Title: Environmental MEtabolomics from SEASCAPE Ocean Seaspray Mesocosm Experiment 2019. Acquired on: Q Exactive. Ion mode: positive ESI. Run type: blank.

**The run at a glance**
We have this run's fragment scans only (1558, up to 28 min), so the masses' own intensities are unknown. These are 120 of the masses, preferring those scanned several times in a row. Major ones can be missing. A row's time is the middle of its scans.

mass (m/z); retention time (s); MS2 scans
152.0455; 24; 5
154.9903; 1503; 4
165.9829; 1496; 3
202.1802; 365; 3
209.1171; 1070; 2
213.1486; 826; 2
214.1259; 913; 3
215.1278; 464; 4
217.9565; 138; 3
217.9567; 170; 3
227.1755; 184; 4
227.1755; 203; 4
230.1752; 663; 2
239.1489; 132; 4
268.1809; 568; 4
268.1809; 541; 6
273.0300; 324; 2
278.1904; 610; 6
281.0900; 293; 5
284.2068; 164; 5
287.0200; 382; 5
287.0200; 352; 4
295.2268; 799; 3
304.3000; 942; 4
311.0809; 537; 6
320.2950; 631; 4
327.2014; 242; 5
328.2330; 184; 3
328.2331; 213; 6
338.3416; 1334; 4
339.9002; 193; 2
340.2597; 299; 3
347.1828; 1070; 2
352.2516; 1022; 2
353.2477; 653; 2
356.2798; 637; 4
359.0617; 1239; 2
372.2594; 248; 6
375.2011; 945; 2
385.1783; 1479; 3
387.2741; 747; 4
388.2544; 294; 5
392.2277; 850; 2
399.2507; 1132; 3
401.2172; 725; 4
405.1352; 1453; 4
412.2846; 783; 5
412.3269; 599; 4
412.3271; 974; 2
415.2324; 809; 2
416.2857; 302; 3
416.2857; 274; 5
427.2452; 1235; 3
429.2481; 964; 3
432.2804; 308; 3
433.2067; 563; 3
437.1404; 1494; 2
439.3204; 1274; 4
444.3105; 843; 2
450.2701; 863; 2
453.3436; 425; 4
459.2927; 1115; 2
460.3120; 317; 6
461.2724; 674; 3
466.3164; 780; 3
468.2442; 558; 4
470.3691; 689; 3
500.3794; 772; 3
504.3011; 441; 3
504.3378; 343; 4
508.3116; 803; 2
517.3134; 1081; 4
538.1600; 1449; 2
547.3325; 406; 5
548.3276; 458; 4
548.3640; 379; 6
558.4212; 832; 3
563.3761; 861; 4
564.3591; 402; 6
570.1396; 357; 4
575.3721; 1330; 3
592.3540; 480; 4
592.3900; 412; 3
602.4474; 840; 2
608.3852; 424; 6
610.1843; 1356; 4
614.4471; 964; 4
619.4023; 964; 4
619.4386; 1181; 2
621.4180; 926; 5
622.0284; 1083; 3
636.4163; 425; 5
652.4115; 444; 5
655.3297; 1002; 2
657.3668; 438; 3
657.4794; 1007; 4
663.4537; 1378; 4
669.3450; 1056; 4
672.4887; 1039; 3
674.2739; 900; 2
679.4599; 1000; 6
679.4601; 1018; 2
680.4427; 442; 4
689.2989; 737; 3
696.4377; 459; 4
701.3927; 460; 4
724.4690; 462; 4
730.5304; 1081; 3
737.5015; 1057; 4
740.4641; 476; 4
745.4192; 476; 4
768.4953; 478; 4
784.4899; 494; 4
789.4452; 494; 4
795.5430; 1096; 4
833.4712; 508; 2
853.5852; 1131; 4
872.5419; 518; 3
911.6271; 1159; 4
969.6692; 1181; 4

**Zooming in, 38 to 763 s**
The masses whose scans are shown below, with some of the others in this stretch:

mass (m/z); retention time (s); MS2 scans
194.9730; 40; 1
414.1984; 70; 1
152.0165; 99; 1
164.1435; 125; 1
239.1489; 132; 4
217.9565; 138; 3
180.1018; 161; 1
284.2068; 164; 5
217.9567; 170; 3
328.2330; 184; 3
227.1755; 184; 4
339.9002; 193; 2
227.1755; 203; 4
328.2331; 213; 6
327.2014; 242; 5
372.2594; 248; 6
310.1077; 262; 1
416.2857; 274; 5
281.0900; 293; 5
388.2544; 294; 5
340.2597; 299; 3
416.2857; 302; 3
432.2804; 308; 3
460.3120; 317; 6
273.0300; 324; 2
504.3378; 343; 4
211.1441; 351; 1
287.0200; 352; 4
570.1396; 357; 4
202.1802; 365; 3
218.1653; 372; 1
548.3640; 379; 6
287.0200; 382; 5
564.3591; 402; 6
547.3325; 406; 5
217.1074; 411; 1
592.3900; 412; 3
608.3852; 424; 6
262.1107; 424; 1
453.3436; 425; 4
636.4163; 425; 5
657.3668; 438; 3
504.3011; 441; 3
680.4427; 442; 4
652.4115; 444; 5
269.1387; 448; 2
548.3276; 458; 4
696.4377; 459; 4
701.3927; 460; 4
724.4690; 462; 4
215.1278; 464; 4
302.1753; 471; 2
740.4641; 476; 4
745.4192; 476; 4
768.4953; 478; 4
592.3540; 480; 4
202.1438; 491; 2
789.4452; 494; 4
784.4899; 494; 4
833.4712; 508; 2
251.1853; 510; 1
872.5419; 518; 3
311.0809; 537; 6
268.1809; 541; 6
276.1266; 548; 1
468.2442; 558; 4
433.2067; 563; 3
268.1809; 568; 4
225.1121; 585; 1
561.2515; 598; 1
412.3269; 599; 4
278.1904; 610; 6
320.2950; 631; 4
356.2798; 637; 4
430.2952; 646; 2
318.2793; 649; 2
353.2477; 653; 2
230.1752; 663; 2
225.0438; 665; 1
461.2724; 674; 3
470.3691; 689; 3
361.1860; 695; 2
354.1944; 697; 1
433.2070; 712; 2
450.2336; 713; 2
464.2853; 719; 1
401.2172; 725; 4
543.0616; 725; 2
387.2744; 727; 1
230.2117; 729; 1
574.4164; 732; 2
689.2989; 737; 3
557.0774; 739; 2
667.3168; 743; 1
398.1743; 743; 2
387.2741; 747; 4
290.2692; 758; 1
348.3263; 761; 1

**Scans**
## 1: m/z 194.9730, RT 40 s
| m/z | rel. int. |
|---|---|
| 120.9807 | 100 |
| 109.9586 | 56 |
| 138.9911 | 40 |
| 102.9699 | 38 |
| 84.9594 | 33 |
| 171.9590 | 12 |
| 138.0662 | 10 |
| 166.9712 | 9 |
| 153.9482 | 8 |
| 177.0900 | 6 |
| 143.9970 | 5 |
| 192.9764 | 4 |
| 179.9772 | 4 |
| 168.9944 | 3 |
Likely inorganic or metal-containing ion.

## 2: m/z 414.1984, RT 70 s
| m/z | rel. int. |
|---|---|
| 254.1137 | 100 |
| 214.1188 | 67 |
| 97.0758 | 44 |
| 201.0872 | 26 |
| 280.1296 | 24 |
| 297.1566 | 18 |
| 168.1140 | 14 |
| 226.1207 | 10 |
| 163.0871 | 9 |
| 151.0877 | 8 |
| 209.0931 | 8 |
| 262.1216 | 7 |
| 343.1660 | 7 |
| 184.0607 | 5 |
Best ion formula, uncertain: C17H28N5O7+.
Assigned peaks: m/z 97.0758 C5H9N2+; m/z 163.0871 C9H11N2O+; m/z 168.1140 C8H14N3O+; m/z 184.0607 C8H10NO4+; m/z 201.0872 C8H13N2O4+; m/z 214.1188 C9H16N3O3+; m/z 254.1137 C11H16N3O4+; m/z 280.1296 C13H18N3O4+; m/z 297.1566 C13H21N4O4+

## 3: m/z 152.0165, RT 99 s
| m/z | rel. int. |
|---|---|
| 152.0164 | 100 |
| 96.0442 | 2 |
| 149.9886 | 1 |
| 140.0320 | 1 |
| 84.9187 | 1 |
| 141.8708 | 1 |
Composition C7H6NOS+; not identified further.

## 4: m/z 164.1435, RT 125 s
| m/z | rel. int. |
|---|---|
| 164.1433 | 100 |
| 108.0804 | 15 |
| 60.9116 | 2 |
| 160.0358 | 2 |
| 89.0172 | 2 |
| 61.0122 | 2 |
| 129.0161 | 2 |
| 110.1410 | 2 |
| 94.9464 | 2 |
C11H18N+; most likely C11H17N as [M+H]+. No structure assigned.
Assigned peaks: m/z 108.0804 C7H10N+; m/z 164.1433 precursor

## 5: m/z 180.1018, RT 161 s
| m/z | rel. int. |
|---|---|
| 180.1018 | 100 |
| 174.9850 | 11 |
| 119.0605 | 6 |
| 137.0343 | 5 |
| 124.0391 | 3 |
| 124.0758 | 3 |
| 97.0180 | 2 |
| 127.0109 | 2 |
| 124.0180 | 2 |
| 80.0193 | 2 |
C10H14NO2+; most likely C10H13NO2 as [M+H]+. No structure assigned.

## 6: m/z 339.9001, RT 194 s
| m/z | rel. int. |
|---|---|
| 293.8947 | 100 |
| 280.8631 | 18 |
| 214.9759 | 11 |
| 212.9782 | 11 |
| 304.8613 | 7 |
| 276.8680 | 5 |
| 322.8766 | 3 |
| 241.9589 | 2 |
Likely inorganic or metal-containing ion.

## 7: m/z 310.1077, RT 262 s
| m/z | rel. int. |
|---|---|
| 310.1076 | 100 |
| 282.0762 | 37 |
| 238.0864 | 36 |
Composition C18H16NO4+; not identified further.
Chance of each structure for C18H15NO4 [M+H]+: 0.08 ethyl 4-(1,3-dioxo-4H-isoquinolin-2-yl)benzoate, CCOC(=O)c1ccc(N2C(=O)Cc3ccccc3C2=O)cc1; 0.03 ethyl 2-(4-hydroxyphenyl)-4-oxoquinoline-1-carboxylate, CCOC(=O)n1c(-c2ccc(O)cc2)cc(=O)c2ccccc21; 0.03 ethyl N-(2-oxo-3-phenylchromen-7-yl)carbamate, CCOC(=O)Nc1ccc2cc(-c3ccccc3)c(=O)oc2c1; 0.86 something else
Assigned peaks: m/z 238.0864 C15H12NO2+; m/z 282.0762 C16H12NO4+; m/z 310.1076 precursor

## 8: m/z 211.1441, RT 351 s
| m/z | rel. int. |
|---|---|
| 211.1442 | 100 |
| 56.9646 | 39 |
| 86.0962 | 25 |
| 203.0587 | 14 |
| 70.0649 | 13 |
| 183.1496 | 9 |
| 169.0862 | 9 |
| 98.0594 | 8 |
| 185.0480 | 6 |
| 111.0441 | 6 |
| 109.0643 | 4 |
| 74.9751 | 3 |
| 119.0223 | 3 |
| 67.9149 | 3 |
Composition C11H19N2O2+; not identified further.

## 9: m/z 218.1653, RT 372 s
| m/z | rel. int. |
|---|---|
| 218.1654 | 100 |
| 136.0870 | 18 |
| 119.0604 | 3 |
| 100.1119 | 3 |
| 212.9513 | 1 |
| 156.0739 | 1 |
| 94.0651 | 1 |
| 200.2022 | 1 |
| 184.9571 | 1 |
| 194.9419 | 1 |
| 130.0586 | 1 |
C13H20N3+; most likely C13H19N3 as [M+H]+. No structure assigned.
Chance of each structure for C13H19N3 [M+H]+: 0.35 2-cyclohexyl-1-phenylguanidine, NC(=NC1CCCCC1)Nc1ccccc1; 0.65 something else
Assigned peaks: m/z 94.0651 C6H8N+; m/z 100.1119 C6H14N+; m/z 119.0604 C7H7N2+; m/z 136.0870 C7H10N3+; m/z 218.1654 precursor

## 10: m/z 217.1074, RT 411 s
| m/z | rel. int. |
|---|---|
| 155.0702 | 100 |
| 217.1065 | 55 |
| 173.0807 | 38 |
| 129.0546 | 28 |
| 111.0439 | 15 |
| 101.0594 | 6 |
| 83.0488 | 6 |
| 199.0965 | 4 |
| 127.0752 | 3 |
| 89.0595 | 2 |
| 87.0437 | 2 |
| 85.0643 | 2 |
Composition C10H17O5+; not identified further.
Assigned peaks: m/z 83.0488 C5H7O+; m/z 101.0594 C5H9O2+; m/z 111.0439 C6H7O2+; m/z 129.0546 C6H9O3+; m/z 155.0702 C8H11O3+; m/z 173.0807 C8H13O4+; m/z 217.1065 precursor

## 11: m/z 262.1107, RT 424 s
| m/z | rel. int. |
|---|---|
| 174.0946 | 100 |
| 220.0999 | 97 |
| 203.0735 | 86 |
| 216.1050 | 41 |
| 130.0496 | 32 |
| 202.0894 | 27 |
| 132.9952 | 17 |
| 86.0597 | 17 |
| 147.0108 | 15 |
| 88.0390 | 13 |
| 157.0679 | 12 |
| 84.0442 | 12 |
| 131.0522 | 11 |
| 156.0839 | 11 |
C11H20NO4S+; most likely C11H19NO4S as [M+H]+. No structure assigned.
Chance of each structure for C11H19NO4S [M+H]+: 0.21 CC(=O)NC(CSCC(=O)C(C)(C)C)C(=O)O; 0.12 CC(=O)NC(CSCC(=O)CC(C)C)C(=O)O (in silico); 0.67 something else
Assigned peaks: m/z 84.0442 C4H6NO+; m/z 86.0597 C4H8NO+; m/z 88.0390 C3H6NO2+; m/z 130.0496 C5H8NO3+; m/z 132.9952 C4H5O3S+; m/z 147.0108 C5H7O3S+; m/z 156.0839 C8H14NS+; m/z 157.0679 C8H13OS+; m/z 174.0946 C8H16NOS+; m/z 202.0894 C9H16NO2S+; m/z 203.0735 C9H15O3S+; m/z 216.1050 C10H18NO2S+; m/z 220.0999 C9H18NO3S+

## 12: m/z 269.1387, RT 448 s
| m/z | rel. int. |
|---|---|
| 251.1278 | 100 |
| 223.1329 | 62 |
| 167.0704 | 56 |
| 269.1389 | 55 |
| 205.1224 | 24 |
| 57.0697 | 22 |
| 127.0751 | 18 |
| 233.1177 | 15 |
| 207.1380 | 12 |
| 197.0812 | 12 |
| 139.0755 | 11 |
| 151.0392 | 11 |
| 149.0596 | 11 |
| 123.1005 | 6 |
Composition C14H21O5+; not identified further.
Assigned peaks: m/z 57.0697 C4H9+; m/z 127.0751 C7H11O2+; m/z 139.0755 C8H11O2+; m/z 149.0596 C9H9O2+; m/z 151.0392 C8H7O3+; m/z 167.0704 C9H11O3+; m/z 197.0812 C10H13O4+; m/z 205.1224 C13H17O2+; m/z 207.1380 C13H19O2+; m/z 223.1329 C13H19O3+; m/z 233.1177 C14H17O3+; m/z 251.1278 C14H19O4+; m/z 269.1389 precursor

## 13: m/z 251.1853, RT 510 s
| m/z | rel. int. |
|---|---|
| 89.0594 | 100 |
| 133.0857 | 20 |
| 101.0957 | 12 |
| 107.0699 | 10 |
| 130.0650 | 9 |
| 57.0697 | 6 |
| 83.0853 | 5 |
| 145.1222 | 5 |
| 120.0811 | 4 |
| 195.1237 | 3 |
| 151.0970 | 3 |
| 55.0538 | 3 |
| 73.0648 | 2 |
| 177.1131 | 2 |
Level 2: Tetraethyleneglycol monobutyl ether | C12H26O5 | [M+H]+ | CCCCOCCOCCOCCOCCO.
Assigned peaks: m/z 55.0538 C4H7+; m/z 57.0697 C4H9+ (piece *CCCC); m/z 73.0648 C4H9O+ (piece *OCCCC); m/z 83.0853 C6H11+; m/z 89.0594 C4H9O2+ (piece *CCOCCO); m/z 101.0957 C6H13O+ (piece *CCOCCCC); m/z 107.0699 C4H11O3+ (piece *OCCOCCO); m/z 133.0857 C6H13O3+ (piece *CCOCCOCCO); m/z 145.1222 C8H17O2+ (piece *CCOCCOCCCC); m/z 151.0970 C6H15O4+ (piece *OCCOCCOCCO)

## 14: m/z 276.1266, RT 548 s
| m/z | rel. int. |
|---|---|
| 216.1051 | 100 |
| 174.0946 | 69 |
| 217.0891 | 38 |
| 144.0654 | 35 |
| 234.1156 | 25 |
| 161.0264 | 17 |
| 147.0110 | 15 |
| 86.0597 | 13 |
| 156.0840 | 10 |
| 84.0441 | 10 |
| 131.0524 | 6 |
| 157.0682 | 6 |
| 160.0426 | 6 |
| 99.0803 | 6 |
C12H22NO4S+; most likely C12H21NO4S as [M+H]+. No structure assigned.
Assigned peaks: m/z 84.0441 C4H6NO+; m/z 86.0597 C4H8NO+; m/z 99.0803 C6H11O+; m/z 131.0524 C6H11OS+; m/z 144.0654 C6H10NO3+; m/z 147.0110 C5H7O3S+; m/z 156.0840 C8H14NS+; m/z 157.0682 C8H13OS+; m/z 160.0426 C6H10NO2S+; m/z 161.0264 C6H9O3S+; m/z 174.0946 C8H16NOS+; m/z 216.1051 C10H18NO2S+; m/z 217.0891 C10H17O3S+; m/z 234.1156 C10H20NO3S+

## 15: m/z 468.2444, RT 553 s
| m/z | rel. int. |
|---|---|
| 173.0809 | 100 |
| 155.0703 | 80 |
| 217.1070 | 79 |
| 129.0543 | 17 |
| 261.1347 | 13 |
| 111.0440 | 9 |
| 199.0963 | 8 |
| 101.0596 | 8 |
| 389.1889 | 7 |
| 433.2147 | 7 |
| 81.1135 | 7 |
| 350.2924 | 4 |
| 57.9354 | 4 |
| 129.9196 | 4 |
C20H38NO11+; most likely C20H34O11 as [M+NH4]+. No structure assigned.
Chance of each structure for C20H34O11 [M+NH4]+: 0.07 O=C(O)CCCCC(=O)OCCOCCOCCOCCOC(=O)CCCCC(=O)O; 0.05 O=C(CCCCC(=O)OCCOCCOC(=O)CCCCC(=O)OCCO)OCCO (in silico); 0.88 something else
Assigned peaks: m/z 101.0596 C5H9O2+; m/z 111.0440 C6H7O2+; m/z 129.0543 C6H9O3+; m/z 155.0703 C8H11O3+; m/z 173.0809 C8H13O4+; m/z 199.0963 C10H15O4+; m/z 217.1070 C10H17O5+

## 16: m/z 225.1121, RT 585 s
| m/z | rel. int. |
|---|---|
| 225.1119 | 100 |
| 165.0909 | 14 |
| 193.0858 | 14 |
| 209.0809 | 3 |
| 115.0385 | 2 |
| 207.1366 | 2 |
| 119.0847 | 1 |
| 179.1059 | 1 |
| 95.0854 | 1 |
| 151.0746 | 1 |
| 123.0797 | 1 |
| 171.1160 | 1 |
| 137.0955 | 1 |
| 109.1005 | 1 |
Best ion formula, uncertain: C12H17O4+. The call may need more than this one scan.
Chance of each structure for C12H16O4 [M+H]+: 0.18 COC(=O)C12CCC(C)(C(=O)C1=O)C2(C)C; 0.18 CC(=O)OC1CC2C(=O)C(=O)C1(C)C2(C)C; 0.08 methyl 5-methyl-2,6-dioxobicyclo[3.3.1]nonane-1-carboxylate, COC(=O)C12CCC(=O)C(C)(CCC1=O)C2; 0.07 C=C(C)C1(C(=O)OC)CCC(=O)C(C)C1=O; 0.49 something else
Assigned peaks: m/z 95.0854 C7H11+; m/z 109.1005 C8H13+; m/z 115.0385 C5H7O3+; m/z 119.0847 C9H11+; m/z 123.0797 C8H11O+; m/z 137.0955 C9H13O+; m/z 151.0746 C9H11O2+; m/z 165.0909 C10H13O2+; m/z 179.1059 C11H15O2+; m/z 193.0858 C11H13O3+; m/z 209.0809 C11H13O4+; m/z 225.1119 precursor

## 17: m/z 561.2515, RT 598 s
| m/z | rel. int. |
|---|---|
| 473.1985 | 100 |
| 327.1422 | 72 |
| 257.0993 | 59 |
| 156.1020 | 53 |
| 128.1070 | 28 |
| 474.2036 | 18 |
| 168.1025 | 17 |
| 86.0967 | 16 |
By mass alone: 156.1020 C8H14NO2+, 128.1070 C7H14NO+, 86.0967 C5H12N+. No formula scored well. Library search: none.

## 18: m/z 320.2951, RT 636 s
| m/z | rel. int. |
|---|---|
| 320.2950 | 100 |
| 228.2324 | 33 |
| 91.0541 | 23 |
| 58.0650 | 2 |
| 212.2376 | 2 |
Tentatively benzyl-(12-hydroxydodecyl)-dimethylazanium, C[N+](C)(CCCCCCCCCCCCO)Cc1ccccc1 or a related isomer (C21H38NO, [M]+).
Assigned peaks: m/z 58.0650 C3H8N+; m/z 91.0541 C7H7+; m/z 212.2376 C14H30N+; m/z 228.2324 C14H30NO+; m/z 320.2950 precursor

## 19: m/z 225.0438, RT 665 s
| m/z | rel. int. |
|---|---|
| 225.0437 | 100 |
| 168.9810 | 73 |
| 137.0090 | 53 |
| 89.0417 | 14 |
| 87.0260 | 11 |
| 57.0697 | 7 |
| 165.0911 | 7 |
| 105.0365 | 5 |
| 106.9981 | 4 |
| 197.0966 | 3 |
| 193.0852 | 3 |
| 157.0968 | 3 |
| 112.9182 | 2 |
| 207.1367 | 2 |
Best ion formula, uncertain: C8H17OS3+.
Chance of each structure for C8H16OS3 [M+H]+: 0.08 CC1(C)CS(=O)CC(C)(C)SS1 (in silico); 0.05 Foetisulfide A, CCC(C)SSCC=C[S+](C)[O-]; 0.04 CC1(C)CS(=O)C(C)(C)CSS1 (in silico); 0.03 CC1(C)CSSCC(C)(C)S1=O (in silico); 0.80 something else
Assigned peaks: m/z 57.0697 C4H9+; m/z 87.0260 C4H7S+; m/z 89.0417 C4H9S+; m/z 105.0365 C4H9OS+; m/z 106.9981 C3H7S2+; m/z 137.0090 C4H9OS2+; m/z 168.9810 C4H9OS3+; m/z 225.0437 precursor

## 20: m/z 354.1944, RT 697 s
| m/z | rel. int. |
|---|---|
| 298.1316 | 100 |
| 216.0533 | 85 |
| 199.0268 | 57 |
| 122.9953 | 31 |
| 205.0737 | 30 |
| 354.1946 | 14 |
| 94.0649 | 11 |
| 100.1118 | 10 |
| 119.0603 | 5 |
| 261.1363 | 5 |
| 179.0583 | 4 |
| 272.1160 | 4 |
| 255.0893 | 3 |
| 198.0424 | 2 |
Neutral losses: C4H8 to 298.1316. Candidate ion formulas, none certain: C18H29ClN3O2+ 0.50; C15H32NO6S+ 0.43. If right, neutral C18H28ClN3O2, [M+H]+. Under C18H29ClN3O2+: assigned ions: 298.1316 C14H21ClN3O2+, 261.1363 C12H22ClN2O2+, 216.0533 C8H11ClN3O2+, 205.0737 C8H14ClN2O2+, 199.0268 C8H8ClN2O2+, 179.0583 C6H12ClN2O2+, 122.9953 C2H4ClN2O2+, 119.0603 C7H7N2+, 100.1118 C6H14N+, 94.0649 C6H8N+. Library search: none.

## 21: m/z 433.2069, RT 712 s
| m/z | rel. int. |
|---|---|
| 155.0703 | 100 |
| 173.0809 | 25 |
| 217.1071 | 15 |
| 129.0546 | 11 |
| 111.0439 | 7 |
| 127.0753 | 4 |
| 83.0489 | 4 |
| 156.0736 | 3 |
Composition C20H33O10+; not identified further.
Assigned peaks: m/z 111.0439 C6H7O2+; m/z 129.0546 C6H9O3+; m/z 155.0703 C8H11O3+; m/z 173.0809 C8H13O4+; m/z 217.1071 C10H17O5+

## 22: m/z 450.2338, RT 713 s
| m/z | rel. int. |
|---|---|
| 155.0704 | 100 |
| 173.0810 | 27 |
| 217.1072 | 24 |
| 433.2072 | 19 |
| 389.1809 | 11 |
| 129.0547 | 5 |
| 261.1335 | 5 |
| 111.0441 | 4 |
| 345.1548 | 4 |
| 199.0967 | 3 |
[M+NH4]+ of C20H32O10, probably 1,4,7,14,17,20-hexaoxacyclohexacosane-8,13,21,26-tetrone, O=C1CCCCC(=O)OCCOCCOC(=O)CCCCC(=O)OCCOCCO1.
Chance of each structure for C20H32O10 [M+NH4]+: 0.72 1,4,7,14,17,20-hexaoxacyclohexacosane-8,13,21,26-tetrone, O=C1CCCCC(=O)OCCOCCOC(=O)CCCCC(=O)OCCOCCO1; 0.28 something else
Assigned peaks: m/z 111.0441 C6H7O2+; m/z 129.0547 C6H9O3+; m/z 155.0704 C8H11O3+; m/z 173.0810 C8H13O4+; m/z 217.1072 C10H17O5+; m/z 261.1335 C12H21O6+; m/z 389.1809 C18H29O9+; m/z 433.2072 C20H33O10+

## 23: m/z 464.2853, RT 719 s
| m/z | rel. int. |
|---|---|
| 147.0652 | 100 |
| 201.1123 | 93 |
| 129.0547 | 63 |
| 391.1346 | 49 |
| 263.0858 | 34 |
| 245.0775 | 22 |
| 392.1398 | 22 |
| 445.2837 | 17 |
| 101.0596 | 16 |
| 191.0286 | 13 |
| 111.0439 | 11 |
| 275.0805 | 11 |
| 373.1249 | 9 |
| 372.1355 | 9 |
Best ion formula, uncertain: C22H42NO9+. The call may need more than this one scan.
Assigned peaks: m/z 101.0596 C5H9O2+; m/z 111.0439 C6H7O2+; m/z 129.0547 C6H9O3+; m/z 147.0652 C6H11O4+; m/z 201.1123 C10H17O4+

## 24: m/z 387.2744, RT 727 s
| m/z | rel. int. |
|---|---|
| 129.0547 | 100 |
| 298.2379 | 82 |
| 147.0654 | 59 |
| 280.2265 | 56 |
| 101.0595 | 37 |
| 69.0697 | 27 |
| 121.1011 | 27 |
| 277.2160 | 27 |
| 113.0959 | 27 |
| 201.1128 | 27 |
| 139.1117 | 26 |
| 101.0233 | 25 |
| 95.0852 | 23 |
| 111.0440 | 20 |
Best ion formula, uncertain: C21H39O6+. This scan alone may not settle the call.
Assigned peaks: m/z 69.0697 C5H9+; m/z 95.0852 C7H11+; m/z 101.0233 C4H5O3+; m/z 101.0595 C5H9O2+; m/z 111.0440 C6H7O2+; m/z 113.0959 C7H13O+; m/z 121.1011 C9H13+; m/z 129.0547 C6H9O3+; m/z 139.1117 C9H15O+; m/z 147.0654 C6H11O4+; m/z 201.1128 C10H17O4+; m/z 277.2160 C18H29O2+

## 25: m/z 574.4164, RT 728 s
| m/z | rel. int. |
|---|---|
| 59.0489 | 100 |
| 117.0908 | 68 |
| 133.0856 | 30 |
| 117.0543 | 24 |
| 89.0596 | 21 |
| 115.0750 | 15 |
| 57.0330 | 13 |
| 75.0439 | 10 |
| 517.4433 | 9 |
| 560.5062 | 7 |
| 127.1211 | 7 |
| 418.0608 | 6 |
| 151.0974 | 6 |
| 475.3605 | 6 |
C27H60NO11+; most likely C27H56O11 as [M+NH4]+. No structure assigned.
Chance of each structure for C27H56O11 [M+NH4]+: 0.11 CC(CO)OCC(C)OCC(C)OCC(C)OCC(C)OCC(C)OCC(C)OCCOCCOCCO (in silico); 0.06 CC(O)COC(C)COC(C)COC(C)COC(C)COC(C)COC(C)COC(C)COC(CO)CO (in silico); 0.83 something else
Assigned peaks: m/z 57.0330 C3H5O+; m/z 59.0489 C3H7O+; m/z 75.0439 C3H7O2+; m/z 89.0596 C4H9O2+; m/z 115.0750 C6H11O2+; m/z 117.0543 C5H9O3+; m/z 117.0908 C6H13O2+; m/z 133.0856 C6H13O3+; m/z 151.0974 C6H15O4+

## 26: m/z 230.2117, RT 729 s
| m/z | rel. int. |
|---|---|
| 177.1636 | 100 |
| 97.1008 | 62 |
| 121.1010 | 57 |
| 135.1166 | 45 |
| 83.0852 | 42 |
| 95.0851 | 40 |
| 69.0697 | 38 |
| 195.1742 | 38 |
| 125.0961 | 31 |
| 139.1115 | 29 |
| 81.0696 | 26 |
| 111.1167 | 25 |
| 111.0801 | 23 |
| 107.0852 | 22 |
C13H28NO2+; most likely C13H27NO2 as [M+H]+. No structure assigned.
Chance of each structure for C13H27NO2 [M+H]+: 0.07 NC(=O)CCCCCCCCCCCCO (in silico); 0.05 13-amino-tridecanoic acid, NCCCCCCCCCCCCC(=O)O; 0.05 12-aminotridecanoic acid, CC(N)CCCCCCCCCCC(=O)O; 0.83 something else
Assigned peaks: m/z 69.0697 C5H9+; m/z 81.0696 C6H9+; m/z 83.0852 C6H11+; m/z 95.0851 C7H11+; m/z 97.1008 C7H13+; m/z 107.0852 C8H11+; m/z 111.0801 C7H11O+; m/z 111.1167 C8H15+; m/z 121.1010 C9H13+; m/z 125.0961 C8H13O+; m/z 135.1166 C10H15+; m/z 177.1636 C13H21+; m/z 195.1742 C13H23O+

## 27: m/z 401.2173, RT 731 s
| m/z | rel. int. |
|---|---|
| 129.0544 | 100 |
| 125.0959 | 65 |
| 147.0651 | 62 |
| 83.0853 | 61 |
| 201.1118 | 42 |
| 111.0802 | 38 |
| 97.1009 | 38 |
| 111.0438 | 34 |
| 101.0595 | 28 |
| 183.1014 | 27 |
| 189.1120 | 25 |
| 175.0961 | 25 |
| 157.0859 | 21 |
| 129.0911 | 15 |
Tentatively (AA-BD)2 cylic, O=C1CCCCC(=O)OCCCCOC(=O)CCCCC(=O)OCCCCO1 or a related isomer (C20H32O8, [M+H]+).
Chance of each structure: 0.48 (AA-BD)2 cylic, O=C1CCCCC(=O)OCCCCOC(=O)CCCCC(=O)OCCCCO1 as [M+H]+; 0.03 (AA-BD)2 linear, O=C(O)CCCCC(=O)OCCCCOC(=O)CCCCC(=O)OCCCCO as [M+H-H2O]+; 0.03 CC1OC(=O)CCCCC(=O)OC(C)C(C)OC(=O)CCCCC(=O)OC1C as [M+H]+ (in silico); 0.46 something else
Assigned peaks: m/z 83.0853 C6H11+; m/z 97.1009 C7H13+; m/z 101.0595 C5H9O2+; m/z 111.0438 C6H7O2+; m/z 111.0802 C7H11O+; m/z 125.0959 C8H13O+; m/z 129.0544 C6H9O3+; m/z 129.0911 C7H13O2+; m/z 147.0651 C6H11O4+; m/z 157.0859 C8H13O3+; m/z 175.0961 C8H15O4+; m/z 183.1014 C10H15O3+; m/z 189.1120 C9H17O4+; m/z 201.1118 C10H17O4+

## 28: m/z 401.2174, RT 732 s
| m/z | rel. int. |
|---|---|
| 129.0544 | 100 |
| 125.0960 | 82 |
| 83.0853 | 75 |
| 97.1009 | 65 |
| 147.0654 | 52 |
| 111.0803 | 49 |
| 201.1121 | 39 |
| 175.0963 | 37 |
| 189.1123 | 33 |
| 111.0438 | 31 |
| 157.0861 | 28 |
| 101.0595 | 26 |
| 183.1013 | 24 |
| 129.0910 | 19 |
Tentatively (AA-BD)2 cylic, O=C1CCCCC(=O)OCCCCOC(=O)CCCCC(=O)OCCCCO1 or a related isomer (C20H32O8, [M+H]+).
Chance of each structure: 0.47 (AA-BD)2 cylic, O=C1CCCCC(=O)OCCCCOC(=O)CCCCC(=O)OCCCCO1 as [M+H]+; 0.03 (AA-BD)2 linear, O=C(O)CCCCC(=O)OCCCCOC(=O)CCCCC(=O)OCCCCO as [M+H-H2O]+; 0.03 CC1OC(=O)CCCCC(=O)OC(C)C(C)OC(=O)CCCCC(=O)OC1C as [M+H]+ (in silico); 0.47 something else
Assigned peaks: m/z 83.0853 C6H11+; m/z 97.1009 C7H13+; m/z 101.0595 C5H9O2+; m/z 111.0438 C6H7O2+; m/z 111.0803 C7H11O+; m/z 125.0960 C8H13O+; m/z 129.0544 C6H9O3+; m/z 129.0910 C7H13O2+; m/z 147.0654 C6H11O4+; m/z 157.0861 C8H13O3+; m/z 175.0963 C8H15O4+; m/z 183.1013 C10H15O3+; m/z 189.1123 C9H17O4+; m/z 201.1121 C10H17O4+

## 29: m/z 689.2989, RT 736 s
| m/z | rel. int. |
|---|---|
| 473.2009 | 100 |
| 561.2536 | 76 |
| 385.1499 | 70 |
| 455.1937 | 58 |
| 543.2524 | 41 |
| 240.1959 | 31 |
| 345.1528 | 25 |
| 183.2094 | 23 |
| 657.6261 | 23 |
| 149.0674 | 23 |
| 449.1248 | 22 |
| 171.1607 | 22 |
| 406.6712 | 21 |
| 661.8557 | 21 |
Composition C30H50NaO16+; not identified further. Another ion of the same compound would help confirm this.

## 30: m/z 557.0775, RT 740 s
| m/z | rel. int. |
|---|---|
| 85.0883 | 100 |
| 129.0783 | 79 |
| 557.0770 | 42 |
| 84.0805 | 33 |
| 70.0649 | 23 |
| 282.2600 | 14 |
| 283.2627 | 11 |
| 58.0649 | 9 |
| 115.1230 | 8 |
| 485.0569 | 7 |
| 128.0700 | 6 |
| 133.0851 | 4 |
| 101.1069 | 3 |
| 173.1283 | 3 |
By mass alone: 115.1230 C6H15N2+, 84.0805 C5H10N+, 70.0649 C4H8N+, 58.0649 C3H8N+. No formula scored well. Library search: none.

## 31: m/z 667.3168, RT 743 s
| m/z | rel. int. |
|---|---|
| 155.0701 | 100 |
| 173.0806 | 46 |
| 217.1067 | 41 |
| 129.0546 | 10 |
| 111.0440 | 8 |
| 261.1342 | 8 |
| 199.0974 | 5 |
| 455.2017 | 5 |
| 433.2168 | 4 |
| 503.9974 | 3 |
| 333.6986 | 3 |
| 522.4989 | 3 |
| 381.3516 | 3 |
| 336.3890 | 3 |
C30H51O16+; most likely C30H50O16 as [M+H]+. No structure assigned.
Assigned peaks: m/z 111.0440 C6H7O2+; m/z 129.0546 C6H9O3+; m/z 155.0701 C8H11O3+; m/z 173.0806 C8H13O4+; m/z 199.0974 C10H15O4+; m/z 217.1067 C10H17O5+

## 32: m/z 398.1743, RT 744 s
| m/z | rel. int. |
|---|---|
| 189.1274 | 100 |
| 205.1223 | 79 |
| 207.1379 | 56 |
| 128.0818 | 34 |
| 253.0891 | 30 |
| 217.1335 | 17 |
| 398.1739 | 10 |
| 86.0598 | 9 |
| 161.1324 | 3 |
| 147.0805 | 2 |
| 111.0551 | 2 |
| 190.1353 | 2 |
C18H28N3O5S+; most likely C18H27N3O5S as [M+H]+. No structure assigned.
Assigned peaks: m/z 86.0598 C4H8NO+; m/z 128.0818 C5H10N3O+; m/z 189.1274 C13H17O+; m/z 205.1223 C13H17O2+; m/z 207.1379 C13H19O2+; m/z 217.1335 C13H17N2O+; m/z 253.0891 C13H17O3S+; m/z 398.1739 precursor

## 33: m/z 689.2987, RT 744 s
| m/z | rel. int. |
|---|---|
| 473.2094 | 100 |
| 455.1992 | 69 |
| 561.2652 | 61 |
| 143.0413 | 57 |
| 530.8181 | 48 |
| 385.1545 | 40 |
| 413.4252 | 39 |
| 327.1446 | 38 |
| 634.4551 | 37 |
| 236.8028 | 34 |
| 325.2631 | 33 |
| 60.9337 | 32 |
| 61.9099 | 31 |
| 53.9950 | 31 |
Composition C30H50NaO16+; not identified further. Another ion of the same compound would help confirm this.

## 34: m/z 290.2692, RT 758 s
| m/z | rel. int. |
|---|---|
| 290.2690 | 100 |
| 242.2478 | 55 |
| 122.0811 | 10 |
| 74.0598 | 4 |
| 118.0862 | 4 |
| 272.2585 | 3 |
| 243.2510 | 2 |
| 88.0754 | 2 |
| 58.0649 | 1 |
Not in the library, but it fragments like a known compound (CCCCCCCCCCCCCNC(CO)C(=O)O) offset by +2.0157 = +H2. Ion C16H36NO3+, neutral C16H35NO3. The link is tentative.
Assigned peaks: m/z 58.0649 C3H8N+; m/z 74.0598 C3H8NO+; m/z 242.2478 C15H32NO+; m/z 272.2585 C16H34NO2+; m/z 290.2690 precursor

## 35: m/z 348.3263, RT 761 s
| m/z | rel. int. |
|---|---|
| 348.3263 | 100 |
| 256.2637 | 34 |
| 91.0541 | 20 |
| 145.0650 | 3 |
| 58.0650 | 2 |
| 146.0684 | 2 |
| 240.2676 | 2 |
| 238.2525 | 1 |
Composition C23H42NO+; not identified further.
Assigned peaks: m/z 58.0650 C3H8N+; m/z 91.0541 C7H7+; m/z 240.2676 C16H34N+; m/z 256.2637 C16H34NO+; m/z 348.3263 precursor

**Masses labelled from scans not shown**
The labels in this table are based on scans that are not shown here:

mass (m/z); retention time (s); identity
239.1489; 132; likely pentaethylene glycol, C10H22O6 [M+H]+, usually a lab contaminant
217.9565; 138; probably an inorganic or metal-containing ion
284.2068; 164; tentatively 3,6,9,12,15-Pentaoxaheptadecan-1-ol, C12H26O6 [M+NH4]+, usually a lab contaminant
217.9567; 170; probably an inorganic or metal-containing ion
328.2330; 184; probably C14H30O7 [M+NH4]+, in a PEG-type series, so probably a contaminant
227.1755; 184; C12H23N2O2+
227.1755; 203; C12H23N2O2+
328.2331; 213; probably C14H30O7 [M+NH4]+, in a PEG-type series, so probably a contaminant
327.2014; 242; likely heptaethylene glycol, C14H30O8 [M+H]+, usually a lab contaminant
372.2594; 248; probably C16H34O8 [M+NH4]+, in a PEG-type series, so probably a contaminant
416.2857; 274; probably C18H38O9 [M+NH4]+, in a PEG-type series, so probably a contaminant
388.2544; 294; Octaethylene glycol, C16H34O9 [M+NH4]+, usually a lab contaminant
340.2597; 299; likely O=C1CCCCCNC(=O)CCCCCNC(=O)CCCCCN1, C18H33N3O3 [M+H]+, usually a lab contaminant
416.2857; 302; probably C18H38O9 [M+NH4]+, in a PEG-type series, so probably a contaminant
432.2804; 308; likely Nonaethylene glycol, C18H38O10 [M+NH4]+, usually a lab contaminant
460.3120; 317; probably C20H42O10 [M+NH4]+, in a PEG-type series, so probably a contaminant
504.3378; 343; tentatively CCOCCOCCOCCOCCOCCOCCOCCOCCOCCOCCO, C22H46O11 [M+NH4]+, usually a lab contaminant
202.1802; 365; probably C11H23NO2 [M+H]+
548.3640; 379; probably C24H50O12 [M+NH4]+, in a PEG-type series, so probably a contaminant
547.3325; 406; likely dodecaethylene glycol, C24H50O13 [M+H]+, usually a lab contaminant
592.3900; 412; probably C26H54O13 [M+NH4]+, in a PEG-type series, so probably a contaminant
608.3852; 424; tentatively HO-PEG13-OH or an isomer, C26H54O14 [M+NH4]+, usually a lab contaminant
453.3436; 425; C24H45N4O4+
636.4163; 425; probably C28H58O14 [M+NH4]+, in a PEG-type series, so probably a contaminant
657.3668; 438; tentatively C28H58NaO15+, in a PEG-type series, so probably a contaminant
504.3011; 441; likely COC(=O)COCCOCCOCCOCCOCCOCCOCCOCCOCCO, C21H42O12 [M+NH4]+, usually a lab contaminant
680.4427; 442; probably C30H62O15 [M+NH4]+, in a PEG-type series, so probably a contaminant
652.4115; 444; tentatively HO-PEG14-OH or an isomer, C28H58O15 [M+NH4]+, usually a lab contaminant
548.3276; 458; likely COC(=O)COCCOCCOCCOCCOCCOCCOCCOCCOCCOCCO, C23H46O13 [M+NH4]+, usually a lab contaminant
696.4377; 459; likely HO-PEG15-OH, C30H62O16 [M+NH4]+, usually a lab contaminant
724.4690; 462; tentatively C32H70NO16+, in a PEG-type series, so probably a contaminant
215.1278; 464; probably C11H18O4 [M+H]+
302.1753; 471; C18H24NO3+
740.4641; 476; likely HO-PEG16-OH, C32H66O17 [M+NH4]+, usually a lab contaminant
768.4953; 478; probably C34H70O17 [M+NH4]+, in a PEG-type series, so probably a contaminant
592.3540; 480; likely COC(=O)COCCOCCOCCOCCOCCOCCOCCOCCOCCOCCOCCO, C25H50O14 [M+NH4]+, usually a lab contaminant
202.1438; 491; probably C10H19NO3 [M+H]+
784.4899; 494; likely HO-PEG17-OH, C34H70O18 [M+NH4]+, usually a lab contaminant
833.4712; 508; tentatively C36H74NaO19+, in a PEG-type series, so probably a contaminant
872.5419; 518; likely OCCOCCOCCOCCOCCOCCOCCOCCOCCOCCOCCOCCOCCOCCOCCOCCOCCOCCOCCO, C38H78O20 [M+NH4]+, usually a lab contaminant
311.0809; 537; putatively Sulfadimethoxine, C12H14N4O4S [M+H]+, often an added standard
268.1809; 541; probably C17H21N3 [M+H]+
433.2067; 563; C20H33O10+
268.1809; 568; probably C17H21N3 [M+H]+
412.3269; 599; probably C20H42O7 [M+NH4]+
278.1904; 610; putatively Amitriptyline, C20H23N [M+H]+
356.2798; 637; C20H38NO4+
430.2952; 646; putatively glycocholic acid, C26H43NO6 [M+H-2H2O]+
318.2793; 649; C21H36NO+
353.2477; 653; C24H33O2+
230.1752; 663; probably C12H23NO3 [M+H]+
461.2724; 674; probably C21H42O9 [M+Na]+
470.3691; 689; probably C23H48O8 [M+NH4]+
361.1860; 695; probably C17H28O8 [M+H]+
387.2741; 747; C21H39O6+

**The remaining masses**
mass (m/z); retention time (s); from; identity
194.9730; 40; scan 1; probably an inorganic or metal-containing ion
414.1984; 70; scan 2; tentatively C17H28N5O7+
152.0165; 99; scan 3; probably C7H6NOS+
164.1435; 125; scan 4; probably C11H17N [M+H]+
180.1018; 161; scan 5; probably C10H13NO2 [M+H]+
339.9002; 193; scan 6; probably an inorganic or metal-containing ion
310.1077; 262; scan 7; C18H16NO4+
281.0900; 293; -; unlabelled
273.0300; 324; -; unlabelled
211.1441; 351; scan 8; probably C11H19N2O2+
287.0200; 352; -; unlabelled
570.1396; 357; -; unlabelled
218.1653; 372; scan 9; probably C13H19N3 [M+H]+
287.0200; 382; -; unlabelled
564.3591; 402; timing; probably [M+NH4]+ of the molecule that gives 547.3325 (likely dodecaethylene glycol), usually a lab contaminant
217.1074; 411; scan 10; C10H17O5+
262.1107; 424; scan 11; probably C11H19NO4S [M+H]+
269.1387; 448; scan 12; C14H21O5+
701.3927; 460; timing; probably [M+Na]+ of the molecule that gives 696.4377 (likely HO-PEG15-OH), usually a lab contaminant
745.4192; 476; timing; probably [M+Na]+ of the molecule that gives 740.4641 (likely HO-PEG16-OH), usually a lab contaminant
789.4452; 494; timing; probably [M+Na]+ of the molecule that gives 784.4899 (likely HO-PEG17-OH), usually a lab contaminant
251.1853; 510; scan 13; putatively Tetraethyleneglycol monobutyl ether, C12H26O5 [M+H]+, usually a lab contaminant
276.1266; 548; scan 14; probably C12H21NO4S [M+H]+
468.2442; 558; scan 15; probably C20H34O11 [M+NH4]+
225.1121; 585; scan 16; tentatively C12H17O4+
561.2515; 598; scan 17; unlabelled
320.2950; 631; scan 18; tentatively benzyl-(12-hydroxydodecyl)-dimethylazanium or an isomer, C21H38NO [M]+, usually a lab contaminant
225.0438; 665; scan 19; tentatively C8H17OS3+
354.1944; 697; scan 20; unlabelled
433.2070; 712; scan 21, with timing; probably [M+H]+ of the molecule that gives 450.2336 (C20H32O10), usually a lab contaminant
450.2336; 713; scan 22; likely 1,4,7,14,17,20-hexaoxacyclohexacosane-8,13,21,26-tetrone, C20H32O10 [M+NH4]+, usually a lab contaminant
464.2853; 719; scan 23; tentatively C22H42NO9+
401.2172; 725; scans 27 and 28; tentatively (AA-BD)2 cylic or an isomer, C20H32O8 [M+H]+, usually a lab contaminant
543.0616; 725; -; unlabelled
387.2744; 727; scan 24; tentatively C21H39O6+
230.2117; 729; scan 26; probably C13H27NO2 [M+H]+
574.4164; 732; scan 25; probably C27H56O11 [M+NH4]+
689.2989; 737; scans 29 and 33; probably C30H50NaO16+
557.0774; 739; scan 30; unlabelled
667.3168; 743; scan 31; probably C30H50O16 [M+H]+
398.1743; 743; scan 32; probably C18H27N3O5S [M+H]+
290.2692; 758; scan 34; C16H36NO3+
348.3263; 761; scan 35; C23H42NO+

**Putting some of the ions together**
- At 406 s, 2 masses probably come from one molecule, likely dodecaethylene glycol (C24H50O13), usually a lab contaminant: 547.3325 [M+H]+ and 564.3591 [M+NH4]+.
- At 459 s, 2 masses probably come from one molecule, likely HO-PEG15-OH (C30H62O16), usually a lab contaminant: 696.4377 [M+NH4]+ and 701.3927 [M+Na]+.
- At 476 s, 2 masses probably come from one molecule, likely HO-PEG16-OH (C32H66O17), usually a lab contaminant: 740.4641 [M+NH4]+ and 745.4192 [M+Na]+.
- At 494 s, 2 masses probably come from one molecule, likely HO-PEG17-OH (C34H70O18), usually a lab contaminant: 784.4899 [M+NH4]+ and 789.4452 [M+Na]+.
- At 713 s, 2 masses probably come from one molecule, likely 1,4,7,14,17,20-hexaoxacyclohexacosane-8,13,21,26-tetrone (C20H32O10), usually a lab contaminant: 450.2336 [M+NH4]+ and 433.2070 [M+H]+.